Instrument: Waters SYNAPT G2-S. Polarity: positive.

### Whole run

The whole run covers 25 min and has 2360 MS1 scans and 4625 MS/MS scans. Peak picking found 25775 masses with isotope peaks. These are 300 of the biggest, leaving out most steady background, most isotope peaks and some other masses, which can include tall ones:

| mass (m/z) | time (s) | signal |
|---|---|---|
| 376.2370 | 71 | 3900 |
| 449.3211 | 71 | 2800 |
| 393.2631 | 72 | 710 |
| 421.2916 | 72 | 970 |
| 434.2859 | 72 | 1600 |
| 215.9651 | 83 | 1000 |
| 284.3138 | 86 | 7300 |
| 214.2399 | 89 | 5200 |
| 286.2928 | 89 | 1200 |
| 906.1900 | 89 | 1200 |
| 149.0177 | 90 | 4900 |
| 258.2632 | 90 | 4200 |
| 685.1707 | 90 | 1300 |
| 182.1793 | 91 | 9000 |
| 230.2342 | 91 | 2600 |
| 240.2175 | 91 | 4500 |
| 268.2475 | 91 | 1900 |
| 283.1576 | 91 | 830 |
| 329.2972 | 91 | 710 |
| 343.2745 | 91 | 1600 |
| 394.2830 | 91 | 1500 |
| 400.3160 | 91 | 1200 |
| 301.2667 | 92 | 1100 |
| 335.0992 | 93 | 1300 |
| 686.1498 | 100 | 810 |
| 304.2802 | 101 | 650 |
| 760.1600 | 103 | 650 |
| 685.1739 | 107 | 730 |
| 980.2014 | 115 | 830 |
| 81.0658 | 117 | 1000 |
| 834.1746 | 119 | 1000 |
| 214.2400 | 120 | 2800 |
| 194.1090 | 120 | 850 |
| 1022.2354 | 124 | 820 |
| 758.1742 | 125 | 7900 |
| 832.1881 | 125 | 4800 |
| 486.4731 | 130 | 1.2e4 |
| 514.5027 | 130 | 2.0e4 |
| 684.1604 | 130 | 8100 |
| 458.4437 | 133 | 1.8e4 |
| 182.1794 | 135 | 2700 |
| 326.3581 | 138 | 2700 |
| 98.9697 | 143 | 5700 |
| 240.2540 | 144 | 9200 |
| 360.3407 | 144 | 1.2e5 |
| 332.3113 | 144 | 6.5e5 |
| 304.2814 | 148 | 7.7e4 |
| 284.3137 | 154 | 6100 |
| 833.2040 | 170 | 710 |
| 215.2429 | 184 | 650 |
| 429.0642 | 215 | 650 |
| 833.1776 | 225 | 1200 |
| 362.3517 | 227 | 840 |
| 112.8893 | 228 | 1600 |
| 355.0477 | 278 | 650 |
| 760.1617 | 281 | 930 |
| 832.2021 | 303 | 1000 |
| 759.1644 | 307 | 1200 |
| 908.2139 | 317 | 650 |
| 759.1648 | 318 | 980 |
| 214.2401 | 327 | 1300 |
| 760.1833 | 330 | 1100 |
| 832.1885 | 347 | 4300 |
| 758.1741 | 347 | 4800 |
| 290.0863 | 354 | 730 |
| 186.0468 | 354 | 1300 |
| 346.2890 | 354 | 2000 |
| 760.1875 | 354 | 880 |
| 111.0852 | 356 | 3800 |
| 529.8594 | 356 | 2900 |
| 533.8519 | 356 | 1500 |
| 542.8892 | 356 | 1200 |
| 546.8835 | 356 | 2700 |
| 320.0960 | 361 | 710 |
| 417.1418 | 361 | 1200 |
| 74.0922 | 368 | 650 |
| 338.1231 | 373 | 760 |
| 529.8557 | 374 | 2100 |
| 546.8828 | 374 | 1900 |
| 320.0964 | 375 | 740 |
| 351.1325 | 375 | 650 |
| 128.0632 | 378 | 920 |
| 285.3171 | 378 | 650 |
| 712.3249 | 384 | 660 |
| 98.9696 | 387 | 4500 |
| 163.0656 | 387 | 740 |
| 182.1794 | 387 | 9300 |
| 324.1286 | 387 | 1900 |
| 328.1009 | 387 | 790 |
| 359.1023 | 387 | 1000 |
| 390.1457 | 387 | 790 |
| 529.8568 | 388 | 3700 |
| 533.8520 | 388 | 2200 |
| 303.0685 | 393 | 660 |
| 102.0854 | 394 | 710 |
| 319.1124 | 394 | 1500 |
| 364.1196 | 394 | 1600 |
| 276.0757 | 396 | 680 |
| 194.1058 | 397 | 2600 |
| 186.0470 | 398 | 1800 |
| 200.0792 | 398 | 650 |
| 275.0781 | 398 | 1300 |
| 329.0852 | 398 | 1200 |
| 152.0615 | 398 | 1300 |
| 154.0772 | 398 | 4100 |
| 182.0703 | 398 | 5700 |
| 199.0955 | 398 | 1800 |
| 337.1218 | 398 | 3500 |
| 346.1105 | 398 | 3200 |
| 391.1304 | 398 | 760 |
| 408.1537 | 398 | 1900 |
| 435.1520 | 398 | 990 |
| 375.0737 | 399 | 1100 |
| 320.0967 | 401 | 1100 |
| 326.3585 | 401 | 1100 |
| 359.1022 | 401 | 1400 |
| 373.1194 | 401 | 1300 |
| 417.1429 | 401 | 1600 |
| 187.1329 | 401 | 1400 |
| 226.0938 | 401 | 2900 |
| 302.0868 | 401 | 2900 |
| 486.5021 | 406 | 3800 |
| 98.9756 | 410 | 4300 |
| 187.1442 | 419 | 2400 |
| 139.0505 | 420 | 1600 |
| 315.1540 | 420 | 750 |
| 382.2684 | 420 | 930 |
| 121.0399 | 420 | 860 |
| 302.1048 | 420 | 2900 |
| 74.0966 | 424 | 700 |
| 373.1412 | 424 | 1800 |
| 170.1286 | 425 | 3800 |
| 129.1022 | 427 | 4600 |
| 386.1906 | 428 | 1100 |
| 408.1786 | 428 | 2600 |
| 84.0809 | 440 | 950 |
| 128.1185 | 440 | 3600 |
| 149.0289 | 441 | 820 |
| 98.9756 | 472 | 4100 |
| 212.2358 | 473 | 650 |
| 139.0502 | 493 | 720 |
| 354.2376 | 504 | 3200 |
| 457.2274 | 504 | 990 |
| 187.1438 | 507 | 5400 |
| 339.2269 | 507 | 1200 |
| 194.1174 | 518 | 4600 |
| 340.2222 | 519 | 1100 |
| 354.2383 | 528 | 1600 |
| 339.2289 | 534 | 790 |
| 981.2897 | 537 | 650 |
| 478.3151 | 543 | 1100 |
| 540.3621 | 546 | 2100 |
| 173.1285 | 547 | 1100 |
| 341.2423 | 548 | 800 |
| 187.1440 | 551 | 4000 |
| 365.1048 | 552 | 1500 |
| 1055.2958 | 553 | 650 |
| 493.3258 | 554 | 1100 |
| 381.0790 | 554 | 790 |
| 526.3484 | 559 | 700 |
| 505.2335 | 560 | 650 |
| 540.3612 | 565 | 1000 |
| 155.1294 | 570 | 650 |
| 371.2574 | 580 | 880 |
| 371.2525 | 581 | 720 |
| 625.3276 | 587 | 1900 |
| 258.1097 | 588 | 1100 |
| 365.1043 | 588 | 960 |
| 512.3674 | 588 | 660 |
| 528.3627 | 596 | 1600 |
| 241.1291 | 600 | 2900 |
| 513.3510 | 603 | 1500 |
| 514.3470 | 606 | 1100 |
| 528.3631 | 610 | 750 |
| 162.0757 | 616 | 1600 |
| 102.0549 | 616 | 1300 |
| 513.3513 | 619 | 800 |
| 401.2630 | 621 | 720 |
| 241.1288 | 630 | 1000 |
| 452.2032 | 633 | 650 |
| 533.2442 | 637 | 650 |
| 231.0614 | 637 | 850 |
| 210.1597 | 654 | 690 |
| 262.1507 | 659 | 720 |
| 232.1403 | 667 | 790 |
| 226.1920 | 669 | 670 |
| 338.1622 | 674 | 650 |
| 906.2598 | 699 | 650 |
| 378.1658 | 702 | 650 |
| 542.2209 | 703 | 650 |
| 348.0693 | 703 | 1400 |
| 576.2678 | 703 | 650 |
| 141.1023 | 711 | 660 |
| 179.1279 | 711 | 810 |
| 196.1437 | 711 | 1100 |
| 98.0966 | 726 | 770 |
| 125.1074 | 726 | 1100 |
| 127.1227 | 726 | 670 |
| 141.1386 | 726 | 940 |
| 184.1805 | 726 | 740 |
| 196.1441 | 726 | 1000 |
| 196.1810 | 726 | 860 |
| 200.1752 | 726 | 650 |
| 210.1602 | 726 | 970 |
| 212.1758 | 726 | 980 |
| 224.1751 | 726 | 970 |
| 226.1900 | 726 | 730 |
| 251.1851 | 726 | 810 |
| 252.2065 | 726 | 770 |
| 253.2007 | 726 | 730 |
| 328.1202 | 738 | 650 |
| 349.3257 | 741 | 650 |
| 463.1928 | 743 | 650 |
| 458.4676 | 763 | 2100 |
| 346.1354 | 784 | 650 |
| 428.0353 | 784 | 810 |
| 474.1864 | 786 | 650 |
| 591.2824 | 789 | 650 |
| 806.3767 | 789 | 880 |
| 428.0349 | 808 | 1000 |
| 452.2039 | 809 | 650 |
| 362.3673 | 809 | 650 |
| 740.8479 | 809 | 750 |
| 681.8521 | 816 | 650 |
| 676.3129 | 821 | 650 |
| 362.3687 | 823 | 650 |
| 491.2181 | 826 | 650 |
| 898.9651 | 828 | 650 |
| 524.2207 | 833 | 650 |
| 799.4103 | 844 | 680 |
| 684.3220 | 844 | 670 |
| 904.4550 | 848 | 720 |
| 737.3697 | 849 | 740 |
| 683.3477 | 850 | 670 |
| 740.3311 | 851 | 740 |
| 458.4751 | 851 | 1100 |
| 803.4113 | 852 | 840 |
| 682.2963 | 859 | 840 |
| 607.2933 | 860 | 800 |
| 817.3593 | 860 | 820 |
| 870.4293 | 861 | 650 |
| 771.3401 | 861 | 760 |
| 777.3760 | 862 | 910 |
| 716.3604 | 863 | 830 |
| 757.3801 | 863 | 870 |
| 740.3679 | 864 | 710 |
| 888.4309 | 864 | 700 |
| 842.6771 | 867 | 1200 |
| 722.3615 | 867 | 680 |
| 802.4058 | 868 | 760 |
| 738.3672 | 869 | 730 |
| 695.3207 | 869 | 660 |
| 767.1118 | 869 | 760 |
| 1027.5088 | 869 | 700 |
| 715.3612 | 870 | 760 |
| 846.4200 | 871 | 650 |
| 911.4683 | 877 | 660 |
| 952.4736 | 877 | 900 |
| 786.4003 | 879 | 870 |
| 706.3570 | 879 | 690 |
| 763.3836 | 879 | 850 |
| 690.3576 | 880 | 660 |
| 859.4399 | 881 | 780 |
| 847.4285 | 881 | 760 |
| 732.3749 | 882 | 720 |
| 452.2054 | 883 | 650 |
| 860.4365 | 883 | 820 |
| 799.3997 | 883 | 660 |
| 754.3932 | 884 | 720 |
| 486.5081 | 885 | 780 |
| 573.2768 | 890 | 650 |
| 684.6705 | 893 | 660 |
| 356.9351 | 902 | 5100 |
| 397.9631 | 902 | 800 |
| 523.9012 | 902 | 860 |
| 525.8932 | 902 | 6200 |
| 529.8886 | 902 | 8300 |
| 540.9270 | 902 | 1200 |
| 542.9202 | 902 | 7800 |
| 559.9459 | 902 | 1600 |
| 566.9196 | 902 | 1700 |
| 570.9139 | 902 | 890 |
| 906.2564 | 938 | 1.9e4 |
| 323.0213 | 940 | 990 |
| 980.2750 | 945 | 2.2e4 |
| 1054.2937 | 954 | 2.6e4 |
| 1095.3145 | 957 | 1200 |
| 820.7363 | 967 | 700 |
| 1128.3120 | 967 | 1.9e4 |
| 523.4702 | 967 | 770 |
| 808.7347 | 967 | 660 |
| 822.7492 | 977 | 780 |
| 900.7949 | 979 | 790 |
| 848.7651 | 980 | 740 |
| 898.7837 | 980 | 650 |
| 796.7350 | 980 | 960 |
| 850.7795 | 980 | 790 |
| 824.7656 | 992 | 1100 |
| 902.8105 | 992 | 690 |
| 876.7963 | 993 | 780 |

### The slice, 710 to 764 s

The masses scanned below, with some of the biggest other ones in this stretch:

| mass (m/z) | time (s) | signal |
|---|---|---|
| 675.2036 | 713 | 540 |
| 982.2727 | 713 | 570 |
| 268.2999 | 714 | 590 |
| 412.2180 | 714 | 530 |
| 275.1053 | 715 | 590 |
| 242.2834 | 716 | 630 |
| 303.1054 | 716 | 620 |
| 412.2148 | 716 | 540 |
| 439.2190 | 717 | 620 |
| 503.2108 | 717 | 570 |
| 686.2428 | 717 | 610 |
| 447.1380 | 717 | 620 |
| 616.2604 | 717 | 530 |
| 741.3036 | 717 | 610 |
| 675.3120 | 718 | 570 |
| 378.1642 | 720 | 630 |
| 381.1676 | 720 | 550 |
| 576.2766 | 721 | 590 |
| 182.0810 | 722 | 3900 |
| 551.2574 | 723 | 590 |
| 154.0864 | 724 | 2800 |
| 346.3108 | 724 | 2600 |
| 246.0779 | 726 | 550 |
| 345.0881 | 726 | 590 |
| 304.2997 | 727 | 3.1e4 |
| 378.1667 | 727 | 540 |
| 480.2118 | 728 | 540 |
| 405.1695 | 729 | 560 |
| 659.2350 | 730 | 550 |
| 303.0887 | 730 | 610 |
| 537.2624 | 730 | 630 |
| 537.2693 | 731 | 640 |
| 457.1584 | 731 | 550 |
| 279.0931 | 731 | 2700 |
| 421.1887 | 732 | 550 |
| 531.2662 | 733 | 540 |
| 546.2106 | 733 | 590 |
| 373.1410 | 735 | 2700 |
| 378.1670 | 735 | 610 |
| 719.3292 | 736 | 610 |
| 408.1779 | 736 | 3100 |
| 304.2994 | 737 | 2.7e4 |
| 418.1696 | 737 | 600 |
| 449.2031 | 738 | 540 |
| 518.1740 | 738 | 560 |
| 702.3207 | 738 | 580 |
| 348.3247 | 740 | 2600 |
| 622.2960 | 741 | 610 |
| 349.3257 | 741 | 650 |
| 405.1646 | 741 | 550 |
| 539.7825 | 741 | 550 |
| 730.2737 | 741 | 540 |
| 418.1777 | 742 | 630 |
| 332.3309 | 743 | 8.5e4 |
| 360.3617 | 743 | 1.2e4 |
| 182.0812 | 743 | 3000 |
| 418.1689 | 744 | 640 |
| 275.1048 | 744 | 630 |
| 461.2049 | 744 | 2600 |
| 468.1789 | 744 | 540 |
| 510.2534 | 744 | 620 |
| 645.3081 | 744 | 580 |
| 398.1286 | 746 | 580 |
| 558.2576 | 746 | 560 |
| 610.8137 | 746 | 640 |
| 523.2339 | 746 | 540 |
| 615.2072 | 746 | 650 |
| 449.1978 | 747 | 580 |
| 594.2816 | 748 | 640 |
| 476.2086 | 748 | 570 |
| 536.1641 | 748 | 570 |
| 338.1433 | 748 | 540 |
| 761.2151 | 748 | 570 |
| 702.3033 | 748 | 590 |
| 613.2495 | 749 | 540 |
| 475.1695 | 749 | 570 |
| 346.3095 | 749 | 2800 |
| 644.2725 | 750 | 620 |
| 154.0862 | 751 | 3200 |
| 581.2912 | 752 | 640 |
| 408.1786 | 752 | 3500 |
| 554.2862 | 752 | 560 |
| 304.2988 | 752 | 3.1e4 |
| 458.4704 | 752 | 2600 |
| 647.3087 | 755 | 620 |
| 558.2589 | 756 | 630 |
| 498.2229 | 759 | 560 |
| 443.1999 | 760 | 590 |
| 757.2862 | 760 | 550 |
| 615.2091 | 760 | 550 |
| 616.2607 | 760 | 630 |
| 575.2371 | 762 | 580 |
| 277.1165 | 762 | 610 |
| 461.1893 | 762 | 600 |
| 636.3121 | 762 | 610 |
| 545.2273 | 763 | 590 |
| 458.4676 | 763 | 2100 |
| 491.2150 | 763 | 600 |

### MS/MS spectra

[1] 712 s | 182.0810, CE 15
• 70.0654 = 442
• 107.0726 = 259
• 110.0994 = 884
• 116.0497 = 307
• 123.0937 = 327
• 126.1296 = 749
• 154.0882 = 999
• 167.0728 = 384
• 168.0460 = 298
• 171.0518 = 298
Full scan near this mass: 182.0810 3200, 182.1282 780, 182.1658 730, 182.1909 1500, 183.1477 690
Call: Ion formula probably C9H12NO3+. This scan alone may not settle the call. Some main peaks are unassigned, so the spectrum may be mixed. The spectrum may be mixed.

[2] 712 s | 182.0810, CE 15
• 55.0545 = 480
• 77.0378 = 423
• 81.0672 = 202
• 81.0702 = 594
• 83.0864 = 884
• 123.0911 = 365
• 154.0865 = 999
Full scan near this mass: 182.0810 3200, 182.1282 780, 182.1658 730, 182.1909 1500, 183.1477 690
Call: Ion formula probably C9H12NO3+. The spectrum may be mixed.
Annotated peaks:
55.0545 C4H7+
77.0378 C6H5+
81.0702 C6H9+
83.0864 C6H11+ (loss of C3HNO3)
154.0865 C8H12NO2+ (loss of CO)

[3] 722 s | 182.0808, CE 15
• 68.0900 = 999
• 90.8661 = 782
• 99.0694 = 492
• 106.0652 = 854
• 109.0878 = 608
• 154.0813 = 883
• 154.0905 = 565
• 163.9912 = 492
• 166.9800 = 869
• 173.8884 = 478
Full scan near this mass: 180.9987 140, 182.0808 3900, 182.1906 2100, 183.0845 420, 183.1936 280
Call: Ion formula probably C9H12NO3+. This scan alone may not settle the call. Some main peaks are unassigned, so the spectrum may be mixed.

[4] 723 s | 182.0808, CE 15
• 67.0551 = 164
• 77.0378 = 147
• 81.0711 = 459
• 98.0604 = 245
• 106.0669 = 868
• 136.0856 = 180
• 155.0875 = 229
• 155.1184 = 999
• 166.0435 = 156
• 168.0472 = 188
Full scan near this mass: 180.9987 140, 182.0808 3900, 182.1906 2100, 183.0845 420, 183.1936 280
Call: Ion formula probably C9H12NO3+. Some main peaks are unassigned, so the spectrum may be mixed.

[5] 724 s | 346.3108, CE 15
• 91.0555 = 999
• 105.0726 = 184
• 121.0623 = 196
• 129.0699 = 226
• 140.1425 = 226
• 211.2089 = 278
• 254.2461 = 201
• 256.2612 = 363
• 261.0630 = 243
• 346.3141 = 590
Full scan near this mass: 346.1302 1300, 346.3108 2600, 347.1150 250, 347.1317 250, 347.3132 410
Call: Fragments with one fitting formula: 140.1425 C9H18N+. Formula candidates: C23H40NO+, score 0.40.

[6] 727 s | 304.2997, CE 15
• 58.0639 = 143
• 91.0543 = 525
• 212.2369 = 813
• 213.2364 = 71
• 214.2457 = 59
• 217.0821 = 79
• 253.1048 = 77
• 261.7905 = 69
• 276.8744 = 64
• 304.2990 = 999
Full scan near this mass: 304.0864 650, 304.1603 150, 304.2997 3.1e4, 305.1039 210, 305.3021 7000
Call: [M]+ of C21H38N; a weak lead is Benzododecinium, CCCCCCCCCCCC[N+](C)(C)Cc1ccccc1 or something close to it. Class: Benzene and substituted derivatives.
Annotated peaks:
58.0639 C3H8N+
91.0543 C7H7+
212.2369 C14H30N+ (loss of C7H8)
304.2990 C21H38N+ (precursor)

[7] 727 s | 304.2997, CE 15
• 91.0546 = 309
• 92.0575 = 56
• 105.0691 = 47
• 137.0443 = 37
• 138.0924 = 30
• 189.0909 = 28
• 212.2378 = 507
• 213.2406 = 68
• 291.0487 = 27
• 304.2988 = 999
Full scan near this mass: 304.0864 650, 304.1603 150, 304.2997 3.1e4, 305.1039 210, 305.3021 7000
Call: [M]+ of C21H38N; a weak lead is Benzododecinium, CCCCCCCCCCCC[N+](C)(C)Cc1ccccc1 or something close to it. Class: Benzene and substituted derivatives. This scan alone may not settle the call.
Annotated peaks:
91.0546 C7H7+
105.0691 C8H9+
212.2378 C14H30N+ (loss of C7H8)
304.2988 C21H38N+ (precursor)

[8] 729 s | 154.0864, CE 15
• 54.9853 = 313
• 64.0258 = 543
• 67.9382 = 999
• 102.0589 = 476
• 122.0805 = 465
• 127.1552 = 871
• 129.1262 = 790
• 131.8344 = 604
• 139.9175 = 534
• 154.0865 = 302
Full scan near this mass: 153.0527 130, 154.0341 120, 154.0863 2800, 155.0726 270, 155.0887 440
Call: No confident match or formula.

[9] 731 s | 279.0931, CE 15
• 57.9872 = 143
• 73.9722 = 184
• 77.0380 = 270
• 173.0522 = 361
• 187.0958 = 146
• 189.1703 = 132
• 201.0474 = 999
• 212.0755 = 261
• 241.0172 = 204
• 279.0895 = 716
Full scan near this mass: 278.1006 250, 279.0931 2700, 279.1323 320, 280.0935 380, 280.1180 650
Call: Tentatively Triphenylphosphine oxide, O=P(c1ccccc1)(c1ccccc1)c1ccccc1 (C18H15OP, [M+H]+).

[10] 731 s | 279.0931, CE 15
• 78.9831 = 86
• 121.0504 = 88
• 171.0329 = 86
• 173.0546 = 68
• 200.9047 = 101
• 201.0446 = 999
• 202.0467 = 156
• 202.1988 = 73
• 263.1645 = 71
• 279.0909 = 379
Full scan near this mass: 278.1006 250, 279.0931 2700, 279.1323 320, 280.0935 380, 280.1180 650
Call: Tentatively Triphenylphosphine oxide, O=P(c1ccccc1)(c1ccccc1)c1ccccc1 (C18H15OP, [M+H]+). Class: Benzene and substituted derivatives.
Annotated peaks:
201.0446 C12H10OP+ (loss of C6H6)
279.0909 C18H16OP+ (precursor)
Ranked candidates for C18H15OP [M+H]+:
Triphenylphosphine oxide, O=P(c1ccccc1)(c1ccccc1)c1ccccc1 0.62
none of these 0.38

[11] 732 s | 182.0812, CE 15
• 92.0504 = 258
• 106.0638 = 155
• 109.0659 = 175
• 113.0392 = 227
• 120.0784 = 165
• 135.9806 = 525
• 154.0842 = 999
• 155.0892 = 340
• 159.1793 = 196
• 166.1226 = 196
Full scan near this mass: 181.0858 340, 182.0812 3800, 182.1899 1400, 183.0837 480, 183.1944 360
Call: Ion formula probably C9H12NO3+.

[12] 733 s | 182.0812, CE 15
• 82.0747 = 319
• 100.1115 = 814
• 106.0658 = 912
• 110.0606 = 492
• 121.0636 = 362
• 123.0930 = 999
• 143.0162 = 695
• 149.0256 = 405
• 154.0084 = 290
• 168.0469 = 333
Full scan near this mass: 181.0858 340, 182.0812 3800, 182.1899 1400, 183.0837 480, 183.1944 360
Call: No annotation.

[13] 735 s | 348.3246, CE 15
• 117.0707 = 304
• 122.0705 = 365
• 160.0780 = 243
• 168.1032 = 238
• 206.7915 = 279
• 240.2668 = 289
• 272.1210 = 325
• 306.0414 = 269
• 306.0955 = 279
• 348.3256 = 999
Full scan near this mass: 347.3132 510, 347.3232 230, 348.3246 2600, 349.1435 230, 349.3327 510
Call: Ion formula probably C23H42NO+. This spectrum alone may not be enough to confirm it. Some main peaks are unassigned, so the spectrum may be mixed.

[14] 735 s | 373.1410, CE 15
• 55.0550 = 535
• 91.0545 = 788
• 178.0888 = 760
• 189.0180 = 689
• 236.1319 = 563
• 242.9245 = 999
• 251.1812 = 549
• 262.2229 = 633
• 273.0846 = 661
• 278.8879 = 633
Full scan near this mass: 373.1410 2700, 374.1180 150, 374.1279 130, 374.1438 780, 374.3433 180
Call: Fragments with one fitting formula: 55.0550 C4H7+.

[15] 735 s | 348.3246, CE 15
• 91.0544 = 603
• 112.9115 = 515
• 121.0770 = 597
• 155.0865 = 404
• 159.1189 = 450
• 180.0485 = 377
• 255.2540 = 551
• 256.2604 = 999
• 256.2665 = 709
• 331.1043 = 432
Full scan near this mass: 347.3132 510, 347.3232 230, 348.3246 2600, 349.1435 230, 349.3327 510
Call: No annotation.

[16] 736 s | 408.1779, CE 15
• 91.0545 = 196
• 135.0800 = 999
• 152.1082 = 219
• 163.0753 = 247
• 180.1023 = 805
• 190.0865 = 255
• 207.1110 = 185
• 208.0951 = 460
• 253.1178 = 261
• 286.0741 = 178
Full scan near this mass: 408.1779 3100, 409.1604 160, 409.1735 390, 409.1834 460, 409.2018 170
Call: Fragments with one fitting formula: 152.1082 C9H14NO+. Formula candidates: C17H31NO8P+, score 0.23.

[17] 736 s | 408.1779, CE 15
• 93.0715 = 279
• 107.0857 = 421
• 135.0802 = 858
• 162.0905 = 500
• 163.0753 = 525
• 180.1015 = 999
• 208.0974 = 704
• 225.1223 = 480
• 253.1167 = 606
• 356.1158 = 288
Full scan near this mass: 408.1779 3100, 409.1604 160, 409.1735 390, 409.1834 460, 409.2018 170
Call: Fragments with one fitting formula: 107.0857 C8H11+.

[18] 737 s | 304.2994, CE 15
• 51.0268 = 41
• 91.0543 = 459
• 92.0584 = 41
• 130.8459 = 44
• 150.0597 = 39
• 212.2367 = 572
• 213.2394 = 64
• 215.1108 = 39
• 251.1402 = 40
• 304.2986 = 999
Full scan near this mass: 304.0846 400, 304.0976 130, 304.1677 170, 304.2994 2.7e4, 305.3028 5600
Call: [M]+ of C21H38N; a weak lead is Benzododecinium, CCCCCCCCCCCC[N+](C)(C)Cc1ccccc1 or something close to it. Class: Benzene and substituted derivatives. This scan alone may not settle the call.
Annotated peaks:
91.0543 C7H7+
212.2367 C14H30N+ (loss of C7H8)
304.2986 C21H38N+ (precursor)

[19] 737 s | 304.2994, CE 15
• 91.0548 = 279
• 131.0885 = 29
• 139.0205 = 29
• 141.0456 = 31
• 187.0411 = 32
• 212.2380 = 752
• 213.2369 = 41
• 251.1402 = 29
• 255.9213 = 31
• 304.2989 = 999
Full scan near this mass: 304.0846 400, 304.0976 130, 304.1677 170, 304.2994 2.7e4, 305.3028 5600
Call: [M]+ of C21H38N; a weak lead is Benzododecinium, CCCCCCCCCCCC[N+](C)(C)Cc1ccccc1 or something close to it. Class: Benzene and substituted derivatives. This scan alone may not settle the call.
Annotated peaks:
91.0548 C7H7+
212.2380 C14H30N+ (loss of C7H8)
304.2989 C21H38N+ (precursor)

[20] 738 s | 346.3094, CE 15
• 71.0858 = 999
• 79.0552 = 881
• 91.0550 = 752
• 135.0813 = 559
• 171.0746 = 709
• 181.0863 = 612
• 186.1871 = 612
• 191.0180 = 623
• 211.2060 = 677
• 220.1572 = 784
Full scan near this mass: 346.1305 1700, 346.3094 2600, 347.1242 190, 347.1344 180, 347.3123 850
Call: Fragments with one fitting formula: 79.0552 C6H7+, 71.0858 C5H11+. The spectrum may be mixed.

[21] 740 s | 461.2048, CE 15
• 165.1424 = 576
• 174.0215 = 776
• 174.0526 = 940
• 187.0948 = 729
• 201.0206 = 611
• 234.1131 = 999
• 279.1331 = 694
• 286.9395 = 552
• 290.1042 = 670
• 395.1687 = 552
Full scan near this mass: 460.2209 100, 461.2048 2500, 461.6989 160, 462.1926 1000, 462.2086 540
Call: Formula candidates: C19H33N4O7S+, score 0.09.

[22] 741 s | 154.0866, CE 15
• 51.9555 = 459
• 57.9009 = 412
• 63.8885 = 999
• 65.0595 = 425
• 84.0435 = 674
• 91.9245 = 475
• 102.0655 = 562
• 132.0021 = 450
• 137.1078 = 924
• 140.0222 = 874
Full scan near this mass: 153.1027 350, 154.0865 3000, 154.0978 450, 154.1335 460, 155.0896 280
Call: Unassigned.

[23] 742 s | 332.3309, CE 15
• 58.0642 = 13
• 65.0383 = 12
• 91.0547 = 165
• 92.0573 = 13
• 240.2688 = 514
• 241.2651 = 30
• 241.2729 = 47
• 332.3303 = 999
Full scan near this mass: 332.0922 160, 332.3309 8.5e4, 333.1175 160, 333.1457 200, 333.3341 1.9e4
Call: Benzyl-dimethyl-tetradecylammonium, CCCCCCCCCCCCCC[N+](C)(C)Cc1ccccc1 or a close isomer (C23H42N, [M]+). Class: Benzene and substituted derivatives. This scan alone may not settle the call.
Annotated peaks:
91.0547 C7H7+
240.2688 C16H34N+ (loss of C7H8)
332.3303 C23H42N+ (precursor)

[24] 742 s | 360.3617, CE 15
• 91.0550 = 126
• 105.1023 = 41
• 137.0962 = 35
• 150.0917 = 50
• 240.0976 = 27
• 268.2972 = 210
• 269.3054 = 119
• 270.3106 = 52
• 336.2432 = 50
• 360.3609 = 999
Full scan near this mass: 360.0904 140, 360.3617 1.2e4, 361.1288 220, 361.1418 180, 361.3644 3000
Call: [M]+ of C25H46N; a weak lead is Cetalkonium, CCCCCCCCCCCCCCCC[N+](C)(C)Cc1ccccc1 or something close to it. Class: Benzene and substituted derivatives.
Annotated peaks:
91.0550 C7H7+
268.2972 C18H38N+ (loss of C7H8)
360.3609 C25H46N+ (precursor)

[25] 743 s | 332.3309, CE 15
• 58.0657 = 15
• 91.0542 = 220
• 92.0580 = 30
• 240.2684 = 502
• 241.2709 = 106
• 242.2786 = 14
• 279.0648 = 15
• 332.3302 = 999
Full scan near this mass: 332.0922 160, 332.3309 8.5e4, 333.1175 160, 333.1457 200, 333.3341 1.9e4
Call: Benzyl-dimethyl-tetradecylammonium, CCCCCCCCCCCCCC[N+](C)(C)Cc1ccccc1 or a close isomer (C23H42N, [M]+). Class: Benzene and substituted derivatives. This scan alone may not settle the call.
Annotated peaks:
91.0542 C7H7+
240.2684 C16H34N+ (loss of C7H8)
332.3302 C23H42N+ (precursor)

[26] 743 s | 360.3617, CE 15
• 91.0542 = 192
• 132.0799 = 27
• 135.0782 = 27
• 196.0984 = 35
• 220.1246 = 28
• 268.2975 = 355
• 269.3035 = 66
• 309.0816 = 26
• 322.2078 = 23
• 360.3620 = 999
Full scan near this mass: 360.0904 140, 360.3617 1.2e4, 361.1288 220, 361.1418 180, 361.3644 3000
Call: [M]+ of C25H46N; a weak lead is Cetalkonium, CCCCCCCCCCCCCCCC[N+](C)(C)Cc1ccccc1 or something close to it. Class: Benzene and substituted derivatives.
Annotated peaks:
91.0542 C7H7+
268.2975 C18H38N+ (loss of C7H8)
360.3620 C25H46N+ (precursor)

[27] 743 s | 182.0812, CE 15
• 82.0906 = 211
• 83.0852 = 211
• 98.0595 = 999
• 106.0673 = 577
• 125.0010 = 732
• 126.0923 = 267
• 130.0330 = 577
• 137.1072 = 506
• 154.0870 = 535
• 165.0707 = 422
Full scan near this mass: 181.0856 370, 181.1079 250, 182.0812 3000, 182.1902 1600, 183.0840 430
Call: Ion formula probably C9H12NO3+. Some main peaks are unassigned, so the spectrum may be mixed.

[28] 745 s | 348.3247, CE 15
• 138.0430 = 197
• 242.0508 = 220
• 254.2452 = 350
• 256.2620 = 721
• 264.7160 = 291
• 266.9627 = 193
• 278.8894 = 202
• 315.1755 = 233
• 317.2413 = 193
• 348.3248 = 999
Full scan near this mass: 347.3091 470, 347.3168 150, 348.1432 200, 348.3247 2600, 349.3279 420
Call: Ion formula probably C23H42NO+. This spectrum alone may not be enough to confirm it. Some main peaks are unassigned, so the spectrum may be mixed.

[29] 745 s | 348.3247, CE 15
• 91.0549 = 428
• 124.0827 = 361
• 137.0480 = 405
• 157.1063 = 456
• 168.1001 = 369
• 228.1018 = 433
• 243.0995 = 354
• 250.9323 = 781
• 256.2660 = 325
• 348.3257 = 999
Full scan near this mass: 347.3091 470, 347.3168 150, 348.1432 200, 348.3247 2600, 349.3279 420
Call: Ion formula probably C23H42NO+. This spectrum alone may not be enough to confirm it. Some main peaks are unassigned, so the spectrum may be mixed.

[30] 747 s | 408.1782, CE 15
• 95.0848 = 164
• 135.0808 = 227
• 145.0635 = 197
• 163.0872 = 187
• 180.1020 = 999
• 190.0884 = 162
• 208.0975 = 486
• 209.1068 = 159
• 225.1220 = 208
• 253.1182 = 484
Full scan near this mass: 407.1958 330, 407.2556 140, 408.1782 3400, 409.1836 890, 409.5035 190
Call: Formula candidates: C16H30N3O7S+, score 0.09.

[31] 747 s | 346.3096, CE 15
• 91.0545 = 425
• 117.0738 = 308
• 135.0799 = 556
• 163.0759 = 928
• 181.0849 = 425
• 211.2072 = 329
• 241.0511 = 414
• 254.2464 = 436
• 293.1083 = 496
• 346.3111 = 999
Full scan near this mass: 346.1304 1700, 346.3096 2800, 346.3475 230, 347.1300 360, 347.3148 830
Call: Ion formula probably C23H40NO+. This spectrum alone may not be enough to confirm it. Some main peaks are unassigned, so the spectrum may be mixed.

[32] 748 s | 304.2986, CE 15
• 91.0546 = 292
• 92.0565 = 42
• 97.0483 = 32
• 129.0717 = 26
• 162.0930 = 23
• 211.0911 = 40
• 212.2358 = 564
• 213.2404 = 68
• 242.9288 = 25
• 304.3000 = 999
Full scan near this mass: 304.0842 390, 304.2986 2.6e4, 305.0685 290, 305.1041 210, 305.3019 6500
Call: Ion formula C21H38N+; adduct and structure open. Class: Benzene and substituted derivatives. This scan alone may not settle the call.
Annotated peaks:
91.0546 C7H7+
212.2358 C14H30N+ (loss of C7H8)
304.3000 C21H38N+ (precursor)

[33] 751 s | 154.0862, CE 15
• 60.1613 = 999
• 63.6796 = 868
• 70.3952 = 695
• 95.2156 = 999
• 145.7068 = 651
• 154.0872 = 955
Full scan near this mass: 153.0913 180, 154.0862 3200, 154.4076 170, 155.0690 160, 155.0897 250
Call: Ion formula probably C8H12NO2+. May be an in-source fragment. Some main peaks are unassigned, so the spectrum may be mixed.

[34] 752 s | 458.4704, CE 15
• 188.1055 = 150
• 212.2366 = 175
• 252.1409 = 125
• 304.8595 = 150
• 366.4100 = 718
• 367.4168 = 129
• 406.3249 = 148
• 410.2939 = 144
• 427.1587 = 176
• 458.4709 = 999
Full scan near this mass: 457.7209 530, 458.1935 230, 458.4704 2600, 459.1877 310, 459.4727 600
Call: Ion formula probably C32H60N+.

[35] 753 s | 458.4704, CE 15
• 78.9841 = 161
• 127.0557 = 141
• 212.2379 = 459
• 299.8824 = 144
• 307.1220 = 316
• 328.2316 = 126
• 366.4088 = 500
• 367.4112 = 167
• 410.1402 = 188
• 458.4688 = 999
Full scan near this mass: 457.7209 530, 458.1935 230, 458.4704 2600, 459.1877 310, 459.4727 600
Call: Ion C32H60N+, likely [M]+ of C32H60N; structure open. Some main peaks are unassigned, so the spectrum may be mixed.

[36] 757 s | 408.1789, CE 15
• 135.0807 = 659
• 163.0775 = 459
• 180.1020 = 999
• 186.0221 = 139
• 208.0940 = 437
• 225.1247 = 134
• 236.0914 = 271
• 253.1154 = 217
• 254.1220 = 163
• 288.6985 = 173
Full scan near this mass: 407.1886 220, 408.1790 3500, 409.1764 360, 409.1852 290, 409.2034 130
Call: Formula candidates: C16H30N3O7S+, score 0.15.

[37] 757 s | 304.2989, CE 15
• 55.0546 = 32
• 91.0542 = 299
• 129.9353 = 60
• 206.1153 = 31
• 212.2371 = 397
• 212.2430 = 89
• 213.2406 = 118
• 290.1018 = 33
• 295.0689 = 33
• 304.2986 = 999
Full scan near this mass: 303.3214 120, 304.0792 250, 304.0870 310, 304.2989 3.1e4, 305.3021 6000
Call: [M]+ of C21H38N; a weak lead is Benzododecinium, CCCCCCCCCCCC[N+](C)(C)Cc1ccccc1 or something close to it. Class: Benzene and substituted derivatives.
Annotated peaks:
55.0546 C4H7+
91.0542 C7H7+
212.2371 C14H30N+ (loss of C7H8)
304.2986 C21H38N+ (precursor)

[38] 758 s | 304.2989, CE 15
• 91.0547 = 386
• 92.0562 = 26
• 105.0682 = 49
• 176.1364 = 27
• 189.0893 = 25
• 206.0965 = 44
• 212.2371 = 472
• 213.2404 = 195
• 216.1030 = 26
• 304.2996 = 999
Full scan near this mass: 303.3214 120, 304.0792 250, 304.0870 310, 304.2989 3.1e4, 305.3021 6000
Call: [M]+ of C21H38N; a weak lead is Benzododecinium, CCCCCCCCCCCC[N+](C)(C)Cc1ccccc1 or something close to it. Class: Benzene and substituted derivatives. This scan alone may not settle the call.
Annotated peaks:
91.0547 C7H7+
105.0682 C8H9+
212.2371 C14H30N+ (loss of C7H8)
304.2996 C21H38N+ (precursor)

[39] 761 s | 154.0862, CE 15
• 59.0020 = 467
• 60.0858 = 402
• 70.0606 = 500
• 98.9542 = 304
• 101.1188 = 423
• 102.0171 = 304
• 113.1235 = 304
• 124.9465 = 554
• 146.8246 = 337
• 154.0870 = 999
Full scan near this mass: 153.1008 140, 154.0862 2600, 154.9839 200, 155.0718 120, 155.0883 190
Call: Ion formula probably C8H12NO2+. May be an in-source fragment. Some main peaks are unassigned, so the spectrum may be mixed.

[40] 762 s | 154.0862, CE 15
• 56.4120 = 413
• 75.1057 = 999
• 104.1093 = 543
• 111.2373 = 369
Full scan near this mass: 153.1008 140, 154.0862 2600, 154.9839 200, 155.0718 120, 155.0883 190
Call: Ion formula probably C8H12NO2+. May be an in-source fragment. Some main peaks are unassigned, so the spectrum may be mixed.

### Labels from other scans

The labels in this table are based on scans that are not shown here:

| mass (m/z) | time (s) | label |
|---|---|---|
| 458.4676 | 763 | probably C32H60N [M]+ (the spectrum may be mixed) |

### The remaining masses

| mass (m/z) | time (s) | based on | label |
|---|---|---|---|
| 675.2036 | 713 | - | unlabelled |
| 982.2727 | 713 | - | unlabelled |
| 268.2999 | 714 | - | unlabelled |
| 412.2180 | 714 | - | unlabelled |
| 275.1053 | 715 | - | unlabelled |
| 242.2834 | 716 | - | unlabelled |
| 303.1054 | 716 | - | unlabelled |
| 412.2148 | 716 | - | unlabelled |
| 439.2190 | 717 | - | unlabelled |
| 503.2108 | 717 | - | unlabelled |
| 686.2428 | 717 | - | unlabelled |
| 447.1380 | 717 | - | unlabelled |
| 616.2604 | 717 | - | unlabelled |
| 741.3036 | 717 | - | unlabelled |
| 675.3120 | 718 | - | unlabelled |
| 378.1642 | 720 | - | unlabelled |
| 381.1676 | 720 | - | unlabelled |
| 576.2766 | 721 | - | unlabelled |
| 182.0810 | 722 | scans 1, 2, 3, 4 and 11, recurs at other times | tentatively C9H12NO3+ (the spectrum may be mixed) (perhaps background, or a peak's tail) |
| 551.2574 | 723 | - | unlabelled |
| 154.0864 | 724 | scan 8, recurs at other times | unlabelled (perhaps background, or a peak's tail) |
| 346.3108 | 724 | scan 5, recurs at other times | unlabelled (perhaps background, or a peak's tail) |
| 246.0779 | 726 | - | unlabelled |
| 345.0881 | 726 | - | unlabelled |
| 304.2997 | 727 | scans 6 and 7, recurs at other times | tentatively Benzododecinium or an isomer, C21H38N [M]+, usually a lab contaminant (perhaps background, or a peak's tail) |
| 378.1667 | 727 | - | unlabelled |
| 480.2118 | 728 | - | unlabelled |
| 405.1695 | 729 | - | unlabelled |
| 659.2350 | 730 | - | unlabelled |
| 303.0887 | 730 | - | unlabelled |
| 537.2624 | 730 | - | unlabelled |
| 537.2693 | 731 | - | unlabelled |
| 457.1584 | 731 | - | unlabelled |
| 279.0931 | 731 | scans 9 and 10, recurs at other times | tentatively Triphenylphosphine oxide, C18H15OP [M+H]+, usually a lab contaminant (perhaps background, or a peak's tail) |
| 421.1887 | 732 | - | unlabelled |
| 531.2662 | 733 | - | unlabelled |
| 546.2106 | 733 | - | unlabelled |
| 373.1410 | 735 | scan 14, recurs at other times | unlabelled (perhaps background, or a peak's tail) |
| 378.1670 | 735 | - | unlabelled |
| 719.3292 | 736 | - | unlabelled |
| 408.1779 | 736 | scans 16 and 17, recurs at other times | unlabelled (perhaps background, or a peak's tail) |
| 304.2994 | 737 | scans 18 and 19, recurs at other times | tentatively Benzododecinium or an isomer, C21H38N [M]+, usually a lab contaminant (perhaps background, or a peak's tail) |
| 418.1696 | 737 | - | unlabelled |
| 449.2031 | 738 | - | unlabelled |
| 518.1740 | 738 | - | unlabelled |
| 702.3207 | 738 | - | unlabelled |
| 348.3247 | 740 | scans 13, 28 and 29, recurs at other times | tentatively C23H42NO+ (the spectrum may be mixed) (perhaps background, or a peak's tail) |
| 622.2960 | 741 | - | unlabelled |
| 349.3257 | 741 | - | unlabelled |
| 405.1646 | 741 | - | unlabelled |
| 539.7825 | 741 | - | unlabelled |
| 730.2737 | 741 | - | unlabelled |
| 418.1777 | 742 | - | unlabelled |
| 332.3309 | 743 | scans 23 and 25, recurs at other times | likely Benzyl-dimethyl-tetradecylammonium or an isomer, C23H42N [M]+, usually a lab contaminant (perhaps background, or a peak's tail) |
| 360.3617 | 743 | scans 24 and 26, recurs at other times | tentatively Cetalkonium or an isomer, C25H46N [M]+, usually a lab contaminant (perhaps background, or a peak's tail) |
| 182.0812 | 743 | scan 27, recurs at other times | tentatively C9H12NO3+ (the spectrum may be mixed) (perhaps background, or a peak's tail) |
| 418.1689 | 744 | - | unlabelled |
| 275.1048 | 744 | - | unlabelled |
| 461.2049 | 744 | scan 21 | unlabelled |
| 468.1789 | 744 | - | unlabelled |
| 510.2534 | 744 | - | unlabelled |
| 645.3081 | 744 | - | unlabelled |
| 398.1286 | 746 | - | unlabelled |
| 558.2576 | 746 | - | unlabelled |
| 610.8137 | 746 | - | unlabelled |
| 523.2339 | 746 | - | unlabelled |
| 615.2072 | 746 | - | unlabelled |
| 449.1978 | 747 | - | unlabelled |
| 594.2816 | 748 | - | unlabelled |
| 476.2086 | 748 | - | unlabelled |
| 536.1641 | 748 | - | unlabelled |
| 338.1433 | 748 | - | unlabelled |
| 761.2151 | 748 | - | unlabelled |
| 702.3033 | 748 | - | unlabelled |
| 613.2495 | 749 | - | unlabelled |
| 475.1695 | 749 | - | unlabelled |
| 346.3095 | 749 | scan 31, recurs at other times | tentatively C23H40NO+ (the spectrum may be mixed) (perhaps background, or a peak's tail) |
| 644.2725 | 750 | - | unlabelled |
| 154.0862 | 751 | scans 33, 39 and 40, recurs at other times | tentatively C8H12NO2+ (the spectrum may be mixed) (perhaps background, or a peak's tail) |
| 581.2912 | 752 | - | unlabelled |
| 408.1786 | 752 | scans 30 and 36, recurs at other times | unlabelled (perhaps background, or a peak's tail) |
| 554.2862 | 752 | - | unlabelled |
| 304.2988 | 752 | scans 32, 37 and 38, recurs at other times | tentatively Benzododecinium or an isomer, C21H38N [M]+, usually a lab contaminant (perhaps background, or a peak's tail) |
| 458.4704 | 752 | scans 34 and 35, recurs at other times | probably C32H60N [M]+ (the spectrum may be mixed) (perhaps background, or a peak's tail) |
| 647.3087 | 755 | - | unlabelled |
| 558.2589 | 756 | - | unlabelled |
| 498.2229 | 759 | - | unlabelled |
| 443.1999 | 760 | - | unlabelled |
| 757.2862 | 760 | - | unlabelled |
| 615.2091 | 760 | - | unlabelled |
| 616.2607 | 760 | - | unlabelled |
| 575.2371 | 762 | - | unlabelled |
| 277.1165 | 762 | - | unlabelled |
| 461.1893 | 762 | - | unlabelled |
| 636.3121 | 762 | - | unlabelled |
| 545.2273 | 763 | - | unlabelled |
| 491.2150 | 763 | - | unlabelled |